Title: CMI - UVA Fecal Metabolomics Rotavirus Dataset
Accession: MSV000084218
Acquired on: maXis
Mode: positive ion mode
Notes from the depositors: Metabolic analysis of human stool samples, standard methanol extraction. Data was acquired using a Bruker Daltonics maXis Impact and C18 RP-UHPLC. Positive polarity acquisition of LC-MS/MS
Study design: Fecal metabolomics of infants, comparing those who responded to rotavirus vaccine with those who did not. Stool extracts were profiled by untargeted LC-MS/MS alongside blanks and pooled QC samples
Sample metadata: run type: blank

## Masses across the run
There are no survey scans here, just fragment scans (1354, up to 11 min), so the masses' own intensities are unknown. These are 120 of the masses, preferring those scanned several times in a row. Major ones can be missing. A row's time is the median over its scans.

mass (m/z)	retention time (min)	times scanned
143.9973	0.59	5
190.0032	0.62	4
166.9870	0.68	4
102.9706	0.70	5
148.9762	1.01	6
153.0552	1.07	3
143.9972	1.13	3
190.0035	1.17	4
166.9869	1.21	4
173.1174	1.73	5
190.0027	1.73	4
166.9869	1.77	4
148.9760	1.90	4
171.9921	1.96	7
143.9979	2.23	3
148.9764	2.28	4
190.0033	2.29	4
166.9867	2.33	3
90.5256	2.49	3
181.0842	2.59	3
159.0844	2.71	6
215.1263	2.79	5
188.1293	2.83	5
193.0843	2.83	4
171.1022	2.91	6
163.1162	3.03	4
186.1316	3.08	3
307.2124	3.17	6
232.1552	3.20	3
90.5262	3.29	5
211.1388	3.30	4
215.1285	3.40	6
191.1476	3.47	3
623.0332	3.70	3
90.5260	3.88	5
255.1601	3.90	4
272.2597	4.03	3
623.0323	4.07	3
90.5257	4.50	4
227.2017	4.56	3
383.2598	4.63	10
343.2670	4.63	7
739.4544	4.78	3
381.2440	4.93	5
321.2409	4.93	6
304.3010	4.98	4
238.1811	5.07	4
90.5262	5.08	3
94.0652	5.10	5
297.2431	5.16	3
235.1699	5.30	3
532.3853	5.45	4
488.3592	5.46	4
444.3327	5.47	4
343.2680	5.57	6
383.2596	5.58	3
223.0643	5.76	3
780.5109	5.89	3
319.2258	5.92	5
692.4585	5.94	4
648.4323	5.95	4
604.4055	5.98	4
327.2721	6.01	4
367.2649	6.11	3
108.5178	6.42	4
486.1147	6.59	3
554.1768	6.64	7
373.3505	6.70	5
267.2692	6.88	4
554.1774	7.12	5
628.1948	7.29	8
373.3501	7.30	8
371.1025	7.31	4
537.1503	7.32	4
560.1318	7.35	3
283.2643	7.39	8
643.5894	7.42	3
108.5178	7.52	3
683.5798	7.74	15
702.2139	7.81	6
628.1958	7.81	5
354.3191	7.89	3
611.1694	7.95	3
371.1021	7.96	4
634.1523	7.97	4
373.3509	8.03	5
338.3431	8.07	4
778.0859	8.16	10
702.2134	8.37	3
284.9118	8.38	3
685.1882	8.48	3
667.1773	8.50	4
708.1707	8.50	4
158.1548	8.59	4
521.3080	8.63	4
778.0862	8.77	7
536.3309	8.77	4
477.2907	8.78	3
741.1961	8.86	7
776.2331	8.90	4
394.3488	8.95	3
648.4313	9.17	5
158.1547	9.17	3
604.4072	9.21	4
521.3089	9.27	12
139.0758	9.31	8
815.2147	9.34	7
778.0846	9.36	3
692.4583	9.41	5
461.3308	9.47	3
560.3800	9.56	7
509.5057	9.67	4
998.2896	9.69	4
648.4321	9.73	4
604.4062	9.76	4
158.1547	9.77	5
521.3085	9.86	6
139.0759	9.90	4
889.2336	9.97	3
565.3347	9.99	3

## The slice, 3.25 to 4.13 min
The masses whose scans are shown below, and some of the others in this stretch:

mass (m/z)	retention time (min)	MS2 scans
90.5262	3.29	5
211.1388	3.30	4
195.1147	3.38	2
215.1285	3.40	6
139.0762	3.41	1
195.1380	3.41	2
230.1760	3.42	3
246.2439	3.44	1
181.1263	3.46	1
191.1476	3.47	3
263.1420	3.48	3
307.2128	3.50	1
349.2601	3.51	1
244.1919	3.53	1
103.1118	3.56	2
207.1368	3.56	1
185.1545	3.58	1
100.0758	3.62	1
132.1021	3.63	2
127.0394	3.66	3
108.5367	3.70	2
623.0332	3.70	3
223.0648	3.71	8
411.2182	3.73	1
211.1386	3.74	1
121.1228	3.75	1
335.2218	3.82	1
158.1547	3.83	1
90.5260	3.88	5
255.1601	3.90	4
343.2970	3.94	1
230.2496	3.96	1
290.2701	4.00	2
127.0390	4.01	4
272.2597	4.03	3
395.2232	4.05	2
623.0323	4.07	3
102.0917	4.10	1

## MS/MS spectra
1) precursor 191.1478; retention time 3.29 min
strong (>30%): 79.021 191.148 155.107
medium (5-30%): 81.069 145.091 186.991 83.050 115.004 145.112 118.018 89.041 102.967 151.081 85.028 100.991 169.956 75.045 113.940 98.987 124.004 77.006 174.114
Tentative composition C10H23OS+. This scan alone may not settle the call. Much of the strong signal is not assigned to this ion.

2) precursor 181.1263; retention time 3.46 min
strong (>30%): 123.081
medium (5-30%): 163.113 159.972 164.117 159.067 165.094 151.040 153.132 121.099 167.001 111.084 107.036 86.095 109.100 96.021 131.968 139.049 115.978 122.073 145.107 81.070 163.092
No formula scored well. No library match.

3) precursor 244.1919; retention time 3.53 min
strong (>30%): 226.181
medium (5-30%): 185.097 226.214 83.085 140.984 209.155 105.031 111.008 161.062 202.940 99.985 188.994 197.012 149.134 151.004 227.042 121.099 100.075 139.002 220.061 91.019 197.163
Ion formula C13H26NO3+; adduct and structure open. Much of the strong signal is not assigned to this ion.

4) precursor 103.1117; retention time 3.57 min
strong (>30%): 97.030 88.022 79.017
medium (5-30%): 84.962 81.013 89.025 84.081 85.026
Ion formula C6H15O+; adduct and structure open. This scan alone may not settle the call. Much of the strong signal is not assigned to this ion.

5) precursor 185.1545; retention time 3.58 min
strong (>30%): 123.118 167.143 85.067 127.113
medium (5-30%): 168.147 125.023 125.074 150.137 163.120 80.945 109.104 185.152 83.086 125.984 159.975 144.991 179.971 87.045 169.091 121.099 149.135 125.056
Ion C11H21O2+, likely [M+H]+ of C11H20O2; structure open.

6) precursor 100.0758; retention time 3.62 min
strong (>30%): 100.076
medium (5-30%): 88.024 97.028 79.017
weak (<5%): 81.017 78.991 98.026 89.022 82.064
Tentative composition C5H10NO+. This ion alone may not settle the call.

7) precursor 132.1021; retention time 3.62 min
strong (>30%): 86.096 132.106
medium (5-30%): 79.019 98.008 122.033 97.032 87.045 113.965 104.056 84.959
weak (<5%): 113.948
Ion C6H14NO2+, likely [M+H]+ of C6H13NO2; structure open. Estimated probability 0.94. Likely class: Carboxylic acids and derivatives.
Fragment ions: 87.045 C4H7O2+ loss of C2H7N | 86.096 C5H12N+ loss of CH2O2

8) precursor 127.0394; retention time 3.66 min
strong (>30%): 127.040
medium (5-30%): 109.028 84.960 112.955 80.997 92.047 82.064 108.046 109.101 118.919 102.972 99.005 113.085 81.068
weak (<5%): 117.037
Ion formula C6H7O3+; adduct and structure open.

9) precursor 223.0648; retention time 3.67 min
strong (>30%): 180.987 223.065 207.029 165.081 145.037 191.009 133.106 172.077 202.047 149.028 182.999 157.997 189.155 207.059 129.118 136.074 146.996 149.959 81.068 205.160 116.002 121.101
No formula scored well. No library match.

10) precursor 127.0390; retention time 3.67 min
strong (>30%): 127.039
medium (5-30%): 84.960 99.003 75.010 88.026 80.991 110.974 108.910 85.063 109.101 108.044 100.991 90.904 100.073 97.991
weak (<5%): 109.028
Ion formula C6H7O3+; adduct and structure open. This scan alone may not settle the call. Much of the strong signal is not assigned to this ion.

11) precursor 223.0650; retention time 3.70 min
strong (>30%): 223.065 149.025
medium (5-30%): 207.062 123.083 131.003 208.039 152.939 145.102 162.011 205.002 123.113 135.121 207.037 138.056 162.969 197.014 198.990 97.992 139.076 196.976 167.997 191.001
Low-mass fragments fit 145.102 C11H13+. No formula scored well. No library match.

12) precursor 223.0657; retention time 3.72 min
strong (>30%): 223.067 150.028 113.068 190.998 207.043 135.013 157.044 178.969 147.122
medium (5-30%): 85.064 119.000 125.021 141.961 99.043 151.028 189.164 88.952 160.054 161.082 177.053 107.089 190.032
No formula scored well. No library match.

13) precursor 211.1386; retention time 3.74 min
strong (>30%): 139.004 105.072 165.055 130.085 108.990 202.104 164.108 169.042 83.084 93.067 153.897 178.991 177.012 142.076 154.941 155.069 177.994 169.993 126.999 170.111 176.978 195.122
No formula scored well. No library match.

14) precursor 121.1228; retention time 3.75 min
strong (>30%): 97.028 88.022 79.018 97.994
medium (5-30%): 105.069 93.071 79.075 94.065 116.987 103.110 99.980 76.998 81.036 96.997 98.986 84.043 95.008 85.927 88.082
Ion formula C6H17O2+; adduct and structure open. This ion alone may not settle the call. Much of the strong signal is not assigned to this ion.

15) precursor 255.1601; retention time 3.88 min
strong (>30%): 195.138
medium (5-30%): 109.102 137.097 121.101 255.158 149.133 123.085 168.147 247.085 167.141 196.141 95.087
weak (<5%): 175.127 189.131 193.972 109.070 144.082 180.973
Tentative composition C14H23O4+. Estimated probability 0.89.
Fragment ions: 255.158 C14H23O4+ precursor | 195.138 C12H19O2+ loss of C2H4O2 | 149.133 C11H17+ | 137.097 C9H13O+ | 121.101 C9H13+ | 109.102 C8H13+

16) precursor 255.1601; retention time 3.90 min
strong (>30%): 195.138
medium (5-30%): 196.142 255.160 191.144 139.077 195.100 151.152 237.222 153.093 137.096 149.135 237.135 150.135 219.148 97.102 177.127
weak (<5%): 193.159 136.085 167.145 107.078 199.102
Ion C14H23O4+, likely [M+H]+ of C14H22O4; structure open. Estimated probability 0.77.
Fragment ions: 255.160 C14H23O4+ precursor | 195.138 C12H19O2+ loss of C2H4O2 | 193.159 C13H21O+ loss of CH2O3 | 191.144 C13H19O+ loss of CH2O2 + H2O | 177.127 C12H17O+ loss of C2H6O3 | 137.096 C9H13O+ | 97.102 C7H13+

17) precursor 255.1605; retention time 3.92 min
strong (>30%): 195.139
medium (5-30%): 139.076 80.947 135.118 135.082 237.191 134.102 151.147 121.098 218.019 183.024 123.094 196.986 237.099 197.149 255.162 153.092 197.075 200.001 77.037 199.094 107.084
Tentative composition C14H23O4+. Estimated probability 0.73.
Fragment ions: 255.162 C14H23O4+ precursor | 195.139 C12H19O2+ loss of C2H4O2 | 153.092 C9H13O2+ | 139.076 C8H11O2+

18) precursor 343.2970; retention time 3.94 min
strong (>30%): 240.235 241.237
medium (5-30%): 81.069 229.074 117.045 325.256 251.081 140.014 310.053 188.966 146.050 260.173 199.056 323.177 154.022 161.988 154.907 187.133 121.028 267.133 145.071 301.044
Tentative composition C19H39N2O3+. Much of the strong signal is not assigned to this ion.

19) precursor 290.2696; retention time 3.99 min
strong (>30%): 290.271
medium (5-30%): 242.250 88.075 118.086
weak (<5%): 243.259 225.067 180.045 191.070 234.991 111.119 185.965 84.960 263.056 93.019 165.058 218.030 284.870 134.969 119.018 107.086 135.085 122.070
Tentative composition C16H36NO3+. This scan alone may not settle the call.

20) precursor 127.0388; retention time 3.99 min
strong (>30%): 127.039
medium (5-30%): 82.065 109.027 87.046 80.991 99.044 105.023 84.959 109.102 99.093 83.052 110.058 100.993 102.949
Tentative composition C6H7O3+. Possibly formed in the source.

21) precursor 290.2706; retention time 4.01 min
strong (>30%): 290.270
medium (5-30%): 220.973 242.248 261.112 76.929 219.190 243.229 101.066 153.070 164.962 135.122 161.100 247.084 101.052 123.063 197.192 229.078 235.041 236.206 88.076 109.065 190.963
Tentative composition C16H36NO3+. This scan alone may not settle the call.

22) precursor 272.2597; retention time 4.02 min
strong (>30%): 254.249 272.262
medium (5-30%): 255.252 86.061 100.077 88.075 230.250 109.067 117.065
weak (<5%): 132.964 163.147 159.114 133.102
Tentative composition C16H34NO2+. This scan alone may not settle the call. Estimated probability 0.80.
Fragment ions: 272.262 C16H34NO2+ precursor | 254.249 C16H32NO+ loss of H2O | 133.102 C10H13+ | 88.075 C4H10NO+ | 86.061 C4H8NO+

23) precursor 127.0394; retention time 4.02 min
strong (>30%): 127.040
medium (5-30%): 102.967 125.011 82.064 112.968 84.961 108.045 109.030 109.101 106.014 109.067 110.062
Tentative composition C6H7O3+.

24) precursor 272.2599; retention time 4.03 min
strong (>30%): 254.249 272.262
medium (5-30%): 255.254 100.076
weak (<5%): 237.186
Ion C16H34NO2+, likely [M+H]+ of C16H33NO2; structure open. Estimated probability 0.77.
Fragment ions: 272.262 C16H34NO2+ precursor | 254.249 C16H32NO+ loss of H2O | 100.076 C5H10NO+

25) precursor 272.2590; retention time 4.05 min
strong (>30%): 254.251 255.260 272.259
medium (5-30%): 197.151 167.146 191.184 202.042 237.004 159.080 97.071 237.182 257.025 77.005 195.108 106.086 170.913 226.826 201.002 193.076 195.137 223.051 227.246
Tentative composition C16H34NO2+. Much of the strong signal is not assigned to this ion.

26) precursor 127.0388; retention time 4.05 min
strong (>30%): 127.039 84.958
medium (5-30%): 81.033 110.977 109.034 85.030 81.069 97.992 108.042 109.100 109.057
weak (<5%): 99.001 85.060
Tentative composition C6H7O3+. Possibly formed in the source.

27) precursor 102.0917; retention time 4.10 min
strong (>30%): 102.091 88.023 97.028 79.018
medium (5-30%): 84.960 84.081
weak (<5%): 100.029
Tentative composition C5H12NO+. Possibly formed in the source. Much of the strong signal is not assigned to this ion.

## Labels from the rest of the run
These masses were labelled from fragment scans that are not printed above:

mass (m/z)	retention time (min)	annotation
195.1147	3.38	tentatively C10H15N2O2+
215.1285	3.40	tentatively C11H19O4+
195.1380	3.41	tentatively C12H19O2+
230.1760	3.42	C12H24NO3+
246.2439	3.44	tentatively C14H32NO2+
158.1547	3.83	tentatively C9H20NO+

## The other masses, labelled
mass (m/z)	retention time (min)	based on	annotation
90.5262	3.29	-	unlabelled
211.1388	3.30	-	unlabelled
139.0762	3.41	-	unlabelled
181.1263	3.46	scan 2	unlabelled
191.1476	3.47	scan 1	tentatively C10H23OS+ (the spectrum may be mixed)
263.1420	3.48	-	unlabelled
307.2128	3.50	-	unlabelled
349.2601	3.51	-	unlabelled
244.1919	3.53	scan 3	probably C13H26NO3+ (the spectrum may be mixed)
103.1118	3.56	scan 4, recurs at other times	probably C6H15O+ (the spectrum may be mixed) (perhaps background, or a peak's tail)
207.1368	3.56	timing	probably [M+Na]+ of the molecule that gives 185.1545 (C11H20O2)
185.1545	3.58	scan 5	probably C11H20O2 [M+H]+
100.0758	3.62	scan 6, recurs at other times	tentatively C5H10NO+ (perhaps background, or a peak's tail)
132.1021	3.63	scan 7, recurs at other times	probably C6H13NO2 [M+H]+ (perhaps background, or a peak's tail)
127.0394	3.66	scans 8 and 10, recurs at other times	probably C6H7O3+ (perhaps background, or a peak's tail)
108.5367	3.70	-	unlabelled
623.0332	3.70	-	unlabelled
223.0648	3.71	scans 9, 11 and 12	unlabelled
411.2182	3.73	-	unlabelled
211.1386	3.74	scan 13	unlabelled
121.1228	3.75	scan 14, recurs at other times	probably C6H17O2+ (the spectrum may be mixed) (perhaps background, or a peak's tail)
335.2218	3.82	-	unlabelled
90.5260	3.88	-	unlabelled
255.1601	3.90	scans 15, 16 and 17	probably C14H22O4 [M+H]+
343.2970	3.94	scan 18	tentatively C19H39N2O3+ (the spectrum may be mixed)
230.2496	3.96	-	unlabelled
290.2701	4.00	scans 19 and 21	tentatively C16H36NO3+
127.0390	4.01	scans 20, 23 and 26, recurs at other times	tentatively C6H7O3+ (perhaps background, or a peak's tail)
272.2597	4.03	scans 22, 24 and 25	probably C16H33NO2 [M+H]+
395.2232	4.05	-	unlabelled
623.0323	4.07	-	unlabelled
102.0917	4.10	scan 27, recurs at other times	tentatively C5H12NO+ (the spectrum may be mixed) (perhaps background, or a peak's tail)

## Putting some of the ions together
- At 3.58 min, 2 masses probably come from one molecule, C11H20O2: 185.1545 [M+H]+ and 207.1368 [M+Na]+.